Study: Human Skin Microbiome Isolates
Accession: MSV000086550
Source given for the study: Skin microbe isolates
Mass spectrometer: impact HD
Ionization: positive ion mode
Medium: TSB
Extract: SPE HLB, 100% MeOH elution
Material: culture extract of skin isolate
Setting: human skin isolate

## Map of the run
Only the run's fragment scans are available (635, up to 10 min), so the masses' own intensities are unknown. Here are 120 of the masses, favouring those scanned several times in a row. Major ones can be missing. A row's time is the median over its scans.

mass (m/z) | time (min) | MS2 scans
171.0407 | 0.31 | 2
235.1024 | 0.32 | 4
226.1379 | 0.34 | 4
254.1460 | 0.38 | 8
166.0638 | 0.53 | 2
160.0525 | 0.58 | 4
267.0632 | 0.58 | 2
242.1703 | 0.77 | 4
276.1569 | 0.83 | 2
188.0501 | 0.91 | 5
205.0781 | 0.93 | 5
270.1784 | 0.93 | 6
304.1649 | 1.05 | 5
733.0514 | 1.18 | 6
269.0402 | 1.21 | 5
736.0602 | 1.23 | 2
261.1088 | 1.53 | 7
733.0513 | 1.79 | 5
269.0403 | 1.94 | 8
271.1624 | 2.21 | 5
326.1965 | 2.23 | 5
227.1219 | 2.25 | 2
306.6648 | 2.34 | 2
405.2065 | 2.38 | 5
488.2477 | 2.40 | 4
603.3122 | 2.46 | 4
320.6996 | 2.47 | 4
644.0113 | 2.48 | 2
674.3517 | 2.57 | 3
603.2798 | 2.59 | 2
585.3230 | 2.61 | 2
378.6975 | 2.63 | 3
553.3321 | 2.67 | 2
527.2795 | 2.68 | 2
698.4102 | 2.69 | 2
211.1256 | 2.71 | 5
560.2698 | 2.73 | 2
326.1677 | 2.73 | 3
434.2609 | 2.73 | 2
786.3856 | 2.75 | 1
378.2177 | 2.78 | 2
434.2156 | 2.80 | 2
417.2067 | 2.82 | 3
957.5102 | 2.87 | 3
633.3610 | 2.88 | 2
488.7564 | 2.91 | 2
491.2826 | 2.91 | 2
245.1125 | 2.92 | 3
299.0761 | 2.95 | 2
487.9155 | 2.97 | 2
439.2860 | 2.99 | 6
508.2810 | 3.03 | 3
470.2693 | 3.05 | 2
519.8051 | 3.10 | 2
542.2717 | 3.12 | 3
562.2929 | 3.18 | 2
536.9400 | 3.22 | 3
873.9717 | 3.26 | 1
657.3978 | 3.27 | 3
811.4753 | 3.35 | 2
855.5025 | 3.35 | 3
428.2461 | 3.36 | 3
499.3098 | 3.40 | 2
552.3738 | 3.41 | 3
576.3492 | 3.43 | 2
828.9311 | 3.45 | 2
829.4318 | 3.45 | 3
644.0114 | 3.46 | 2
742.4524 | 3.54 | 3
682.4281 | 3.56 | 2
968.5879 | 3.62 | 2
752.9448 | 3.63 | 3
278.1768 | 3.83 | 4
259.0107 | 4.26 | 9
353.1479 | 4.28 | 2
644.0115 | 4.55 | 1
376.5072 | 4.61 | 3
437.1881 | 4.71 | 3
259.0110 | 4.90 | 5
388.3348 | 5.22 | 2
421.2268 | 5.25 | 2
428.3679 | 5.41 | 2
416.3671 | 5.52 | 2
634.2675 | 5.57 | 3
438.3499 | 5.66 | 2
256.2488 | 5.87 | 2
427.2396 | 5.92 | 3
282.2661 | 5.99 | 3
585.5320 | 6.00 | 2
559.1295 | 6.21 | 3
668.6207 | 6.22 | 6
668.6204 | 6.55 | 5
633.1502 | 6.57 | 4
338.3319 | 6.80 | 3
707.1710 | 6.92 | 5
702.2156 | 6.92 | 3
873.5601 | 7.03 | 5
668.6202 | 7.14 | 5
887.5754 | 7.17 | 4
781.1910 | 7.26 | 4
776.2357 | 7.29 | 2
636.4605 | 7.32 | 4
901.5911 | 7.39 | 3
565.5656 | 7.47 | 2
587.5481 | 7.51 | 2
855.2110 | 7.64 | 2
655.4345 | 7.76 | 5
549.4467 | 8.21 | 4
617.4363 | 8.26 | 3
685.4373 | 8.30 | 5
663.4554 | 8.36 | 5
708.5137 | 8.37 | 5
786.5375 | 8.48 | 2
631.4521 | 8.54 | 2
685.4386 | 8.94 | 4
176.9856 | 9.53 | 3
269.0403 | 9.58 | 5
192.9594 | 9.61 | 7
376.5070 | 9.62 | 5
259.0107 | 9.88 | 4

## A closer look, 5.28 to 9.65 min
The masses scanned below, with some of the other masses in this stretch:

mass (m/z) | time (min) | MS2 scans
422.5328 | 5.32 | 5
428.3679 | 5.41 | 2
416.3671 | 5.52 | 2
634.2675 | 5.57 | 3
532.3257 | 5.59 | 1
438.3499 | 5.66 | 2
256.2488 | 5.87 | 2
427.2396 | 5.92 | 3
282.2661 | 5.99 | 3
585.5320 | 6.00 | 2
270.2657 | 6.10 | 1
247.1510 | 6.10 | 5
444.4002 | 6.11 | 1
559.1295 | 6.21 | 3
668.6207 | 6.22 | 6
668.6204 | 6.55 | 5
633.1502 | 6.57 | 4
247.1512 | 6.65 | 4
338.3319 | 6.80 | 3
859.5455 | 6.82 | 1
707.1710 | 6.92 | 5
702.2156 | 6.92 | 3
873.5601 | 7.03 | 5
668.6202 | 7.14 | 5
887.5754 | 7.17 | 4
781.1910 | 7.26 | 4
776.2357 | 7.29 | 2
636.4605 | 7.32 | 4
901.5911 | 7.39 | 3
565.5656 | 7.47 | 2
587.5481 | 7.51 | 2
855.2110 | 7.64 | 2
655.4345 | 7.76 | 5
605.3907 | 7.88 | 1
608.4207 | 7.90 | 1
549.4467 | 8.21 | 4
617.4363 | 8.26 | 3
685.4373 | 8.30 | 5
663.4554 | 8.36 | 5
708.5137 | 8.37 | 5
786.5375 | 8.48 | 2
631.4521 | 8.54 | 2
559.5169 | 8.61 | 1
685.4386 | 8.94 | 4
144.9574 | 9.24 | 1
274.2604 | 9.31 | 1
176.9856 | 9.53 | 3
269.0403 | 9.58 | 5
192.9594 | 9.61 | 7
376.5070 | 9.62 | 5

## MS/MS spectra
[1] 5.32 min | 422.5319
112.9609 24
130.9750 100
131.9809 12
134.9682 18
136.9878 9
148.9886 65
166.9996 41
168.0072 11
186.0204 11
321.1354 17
Likely inorganic or metal-containing ion. (p = 0.80)

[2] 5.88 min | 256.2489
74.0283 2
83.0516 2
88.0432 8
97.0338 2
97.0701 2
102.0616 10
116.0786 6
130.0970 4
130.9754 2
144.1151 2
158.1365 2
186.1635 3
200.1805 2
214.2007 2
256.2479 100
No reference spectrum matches. Formula: undetermined. Precursor loses C3H6 to 214.2007.

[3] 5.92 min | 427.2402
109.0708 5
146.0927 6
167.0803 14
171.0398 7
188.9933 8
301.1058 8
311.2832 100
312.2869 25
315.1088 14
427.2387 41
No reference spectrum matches. Formula: undetermined. Fragments with one fitting formula: 171.0398 C6H7N2O4+, 146.0927 C5H12N3O2+.

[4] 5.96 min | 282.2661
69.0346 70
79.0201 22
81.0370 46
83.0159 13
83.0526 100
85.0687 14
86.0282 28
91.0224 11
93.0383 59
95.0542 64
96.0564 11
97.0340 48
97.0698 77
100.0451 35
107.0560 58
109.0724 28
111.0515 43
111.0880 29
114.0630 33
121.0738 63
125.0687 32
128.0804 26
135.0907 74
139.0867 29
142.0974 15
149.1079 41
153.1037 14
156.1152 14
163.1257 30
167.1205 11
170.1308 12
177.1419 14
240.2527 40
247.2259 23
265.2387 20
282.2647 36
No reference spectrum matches. Formula: undetermined. Precursor loses NH3 to 265.2387.

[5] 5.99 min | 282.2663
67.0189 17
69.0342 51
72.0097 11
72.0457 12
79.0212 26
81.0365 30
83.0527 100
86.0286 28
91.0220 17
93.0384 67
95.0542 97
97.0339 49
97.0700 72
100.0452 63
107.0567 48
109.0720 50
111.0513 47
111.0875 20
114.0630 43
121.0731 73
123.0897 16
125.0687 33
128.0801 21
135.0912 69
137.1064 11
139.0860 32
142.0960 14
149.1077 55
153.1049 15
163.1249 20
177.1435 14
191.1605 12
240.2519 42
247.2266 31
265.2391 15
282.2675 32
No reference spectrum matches. Formula: undetermined. Precursor loses NH3 to 265.2391.

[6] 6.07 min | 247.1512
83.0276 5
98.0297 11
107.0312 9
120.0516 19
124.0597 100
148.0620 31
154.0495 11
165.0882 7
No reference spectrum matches. Formula: undetermined.

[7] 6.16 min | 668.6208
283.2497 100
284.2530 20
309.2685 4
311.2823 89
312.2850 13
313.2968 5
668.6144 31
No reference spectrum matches. Candidate ion formulas, none certain: C41H82NO5+ 0.64.

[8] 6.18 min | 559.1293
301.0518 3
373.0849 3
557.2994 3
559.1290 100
Tentative composition C26H25ClN6NaO3S+. This scan alone may not settle the call. (p = 0.69).
Possible structures for C26H25ClN6O3S [M+Na]+ (probability): N#CCCN(C1CCCC1)S(=O)(=O)c1ccc(Nc2ncc3c(n2)-c2ccc(Cl)cc2NC(=O)C3)cc1 (8%); [C-]#[N+]CCN(C1CCCC1)S(=O)(=O)c1ccc(Nc2ncc3c(n2)-c2ccc(Cl)cc2NC(=O)C3)cc1 (3%); not listed (89%)

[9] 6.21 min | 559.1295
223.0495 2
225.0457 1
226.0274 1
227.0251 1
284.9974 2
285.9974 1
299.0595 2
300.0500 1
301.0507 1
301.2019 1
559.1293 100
Tentative composition C26H25ClN6NaO3S+. This scan alone may not settle the call. (p = 0.69).
Possible structures for C26H25ClN6O3S [M+Na]+ (probability): N#CCCN(C1CCCC1)S(=O)(=O)c1ccc(Nc2ncc3c(n2)-c2ccc(Cl)cc2NC(=O)C3)cc1 (8%); [C-]#[N+]CCN(C1CCCC1)S(=O)(=O)c1ccc(Nc2ncc3c(n2)-c2ccc(Cl)cc2NC(=O)C3)cc1 (3%); not listed (89%)
Peak assignments: 559.1293 = precursor; 285.9974 = C9H4ClN6NaO2+•

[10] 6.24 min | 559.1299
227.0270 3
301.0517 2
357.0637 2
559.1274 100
Tentative composition C26H25ClN6NaO3S+. This scan alone may not settle the call. (p = 0.69).
Possible structures for C26H25ClN6O3S [M+Na]+ (probability): N#CCCN(C1CCCC1)S(=O)(=O)c1ccc(Nc2ncc3c(n2)-c2ccc(Cl)cc2NC(=O)C3)cc1 (8%); [C-]#[N+]CCN(C1CCCC1)S(=O)(=O)c1ccc(Nc2ncc3c(n2)-c2ccc(Cl)cc2NC(=O)C3)cc1 (3%); not listed (89%)

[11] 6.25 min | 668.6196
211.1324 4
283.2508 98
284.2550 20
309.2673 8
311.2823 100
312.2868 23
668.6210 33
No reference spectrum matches. Candidate ion formulas, none certain: C41H82NO5+ 0.59.

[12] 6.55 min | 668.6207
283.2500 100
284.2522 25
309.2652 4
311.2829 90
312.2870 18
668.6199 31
Tentative composition C41H82NO5+. This scan alone may not settle the call. (p = 0.74)

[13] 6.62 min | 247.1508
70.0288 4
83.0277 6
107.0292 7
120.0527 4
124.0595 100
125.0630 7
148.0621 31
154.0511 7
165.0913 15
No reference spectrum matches. Formula: undetermined.

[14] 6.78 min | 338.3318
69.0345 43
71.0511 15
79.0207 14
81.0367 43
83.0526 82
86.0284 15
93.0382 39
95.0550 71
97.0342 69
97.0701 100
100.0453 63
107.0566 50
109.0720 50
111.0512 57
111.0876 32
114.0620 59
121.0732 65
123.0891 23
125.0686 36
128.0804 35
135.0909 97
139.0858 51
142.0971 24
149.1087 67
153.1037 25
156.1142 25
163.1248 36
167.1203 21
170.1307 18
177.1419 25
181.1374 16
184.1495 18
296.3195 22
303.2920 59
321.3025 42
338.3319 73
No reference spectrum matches. Formula: undetermined.

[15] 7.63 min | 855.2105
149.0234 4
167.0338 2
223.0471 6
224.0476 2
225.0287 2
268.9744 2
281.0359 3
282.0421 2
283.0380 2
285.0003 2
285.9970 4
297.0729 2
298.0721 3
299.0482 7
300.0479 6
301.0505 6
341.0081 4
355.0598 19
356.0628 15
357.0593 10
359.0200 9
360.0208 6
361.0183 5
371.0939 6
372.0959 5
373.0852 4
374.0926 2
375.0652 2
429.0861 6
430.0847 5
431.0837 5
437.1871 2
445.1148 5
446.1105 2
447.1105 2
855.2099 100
Tentative composition C42H40NaO18+. This scan alone may not settle the call. (p = 0.72).
Peak assignments: 855.2099 = precursor; 447.1105 = C16H24NaO13+; 372.0959 = C21H17NaO5+•; 371.0939 = C14H20NaO10+; 361.0183 = C16H9O10+; 300.0479 = C12H12O9+•; 297.0729 = C15H14NaO5+; 167.0338 = C8H7O4+; 149.0234 = C8H5O3+

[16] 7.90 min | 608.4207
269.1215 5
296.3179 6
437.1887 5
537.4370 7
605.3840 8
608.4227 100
Tentative composition C31H64NO6P2+. This scan alone may not settle the call.

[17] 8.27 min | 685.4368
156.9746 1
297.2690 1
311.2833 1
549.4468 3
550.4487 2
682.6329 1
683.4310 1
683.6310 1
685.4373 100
[M+Na]+ of C42H63O4P; best candidate, uncertain: Tris(2,4-di-tert-butylphenyl)phosphate, CC(C)(C)c1ccc(OP(=O)(Oc2ccc(C(C)(C)C)cc2C(C)(C)C)Oc2ccc(C(C)(C)C)cc2C(C)(C)C)c(C(C)(C)C)c1. This ion alone may not settle the call. (p = 0.61).
Peak assignments: 549.4468 = C41H57+

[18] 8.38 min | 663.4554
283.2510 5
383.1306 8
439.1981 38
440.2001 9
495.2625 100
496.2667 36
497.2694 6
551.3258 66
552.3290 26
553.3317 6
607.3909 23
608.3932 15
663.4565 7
Elutes with scan 17, and the two masses fit one molecule, C42H63O4P, as [M+Na]+ there and [M+H]+ here. So this ion is probably C42H64O4P+.

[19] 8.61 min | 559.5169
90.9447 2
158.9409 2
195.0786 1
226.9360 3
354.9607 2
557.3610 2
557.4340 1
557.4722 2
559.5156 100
Likely inorganic or metal-containing ion. This scan alone may not settle the call. (p = 0.78)

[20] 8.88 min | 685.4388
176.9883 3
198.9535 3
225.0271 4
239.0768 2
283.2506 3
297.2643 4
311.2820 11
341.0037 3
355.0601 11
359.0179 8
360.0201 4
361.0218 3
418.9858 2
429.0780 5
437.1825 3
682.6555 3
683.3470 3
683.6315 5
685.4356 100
Tentative composition C42H63NaO4P+. This ion alone may not settle the call.

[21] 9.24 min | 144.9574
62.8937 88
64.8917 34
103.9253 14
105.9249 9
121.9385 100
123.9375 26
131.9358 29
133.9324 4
Likely inorganic or metal-containing ion. (p = 0.80)

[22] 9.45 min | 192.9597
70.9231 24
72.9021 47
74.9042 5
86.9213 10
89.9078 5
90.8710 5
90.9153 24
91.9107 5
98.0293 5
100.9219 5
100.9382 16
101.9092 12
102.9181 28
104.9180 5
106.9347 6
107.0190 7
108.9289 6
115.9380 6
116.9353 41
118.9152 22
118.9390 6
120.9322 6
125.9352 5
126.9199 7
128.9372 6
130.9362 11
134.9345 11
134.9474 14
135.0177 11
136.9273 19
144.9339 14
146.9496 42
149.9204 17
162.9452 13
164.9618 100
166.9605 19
Likely inorganic or metal-containing ion. (p = 0.80)

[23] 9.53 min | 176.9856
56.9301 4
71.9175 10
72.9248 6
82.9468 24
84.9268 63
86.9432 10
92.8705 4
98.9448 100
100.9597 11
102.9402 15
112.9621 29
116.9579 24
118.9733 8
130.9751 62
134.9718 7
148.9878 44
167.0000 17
Likely inorganic or metal-containing ion. (p = 0.80)

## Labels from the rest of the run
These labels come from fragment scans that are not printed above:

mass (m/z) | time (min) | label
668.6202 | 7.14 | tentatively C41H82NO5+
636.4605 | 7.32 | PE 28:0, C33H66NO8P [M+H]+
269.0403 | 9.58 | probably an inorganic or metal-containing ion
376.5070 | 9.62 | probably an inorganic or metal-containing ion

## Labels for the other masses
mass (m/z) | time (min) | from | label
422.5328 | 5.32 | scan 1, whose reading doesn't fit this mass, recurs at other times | no label (perhaps background, or a peak's tail)
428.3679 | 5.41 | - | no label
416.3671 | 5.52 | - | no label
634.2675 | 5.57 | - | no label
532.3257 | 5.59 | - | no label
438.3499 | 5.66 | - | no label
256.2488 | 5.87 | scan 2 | no label
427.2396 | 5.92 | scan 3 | no label
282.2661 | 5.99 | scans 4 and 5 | no label
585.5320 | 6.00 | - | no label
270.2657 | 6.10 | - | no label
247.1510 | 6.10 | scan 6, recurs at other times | no label (perhaps background, or a peak's tail)
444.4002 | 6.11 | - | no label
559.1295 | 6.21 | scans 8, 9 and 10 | tentatively C26H25ClN6NaO3S+
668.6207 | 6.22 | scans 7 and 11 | no label
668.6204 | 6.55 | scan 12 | tentatively C41H82NO5+
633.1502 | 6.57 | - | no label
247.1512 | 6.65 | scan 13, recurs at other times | no label (perhaps background, or a peak's tail)
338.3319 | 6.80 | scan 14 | no label
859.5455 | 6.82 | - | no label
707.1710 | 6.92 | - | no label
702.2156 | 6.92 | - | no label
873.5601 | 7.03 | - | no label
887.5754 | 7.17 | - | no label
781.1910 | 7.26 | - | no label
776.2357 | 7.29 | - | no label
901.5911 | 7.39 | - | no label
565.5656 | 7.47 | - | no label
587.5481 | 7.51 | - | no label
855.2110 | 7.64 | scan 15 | tentatively C42H40NaO18+
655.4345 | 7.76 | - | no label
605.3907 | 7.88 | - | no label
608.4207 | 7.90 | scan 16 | tentatively C31H64NO6P2+
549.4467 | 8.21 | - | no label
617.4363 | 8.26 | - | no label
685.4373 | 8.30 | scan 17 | tentatively Tris(2,4-di-tert-butylphenyl)phosphate, C42H63O4P [M+Na]+, usually a lab contaminant
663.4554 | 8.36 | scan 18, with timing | probably [M+H]+ of the molecule that gives 685.4373 (tentatively Tris(2,4-di-tert-butylphenyl)phosphate), usually a lab contaminant
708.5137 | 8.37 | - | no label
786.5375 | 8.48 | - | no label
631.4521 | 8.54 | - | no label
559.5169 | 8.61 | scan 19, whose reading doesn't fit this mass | no label
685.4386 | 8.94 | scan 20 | tentatively C42H63NaO4P+
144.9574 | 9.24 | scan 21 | probably an inorganic or metal-containing ion
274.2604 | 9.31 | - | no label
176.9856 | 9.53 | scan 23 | probably an inorganic or metal-containing ion
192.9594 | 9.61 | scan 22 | probably an inorganic or metal-containing ion

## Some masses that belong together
- At 8.30 min, 2 masses probably come from one molecule, tentatively Tris(2,4-di-tert-butylphenyl)phosphate (C42H63O4P), usually a lab contaminant: 685.4373 [M+Na]+ and 663.4554 [M+H]+.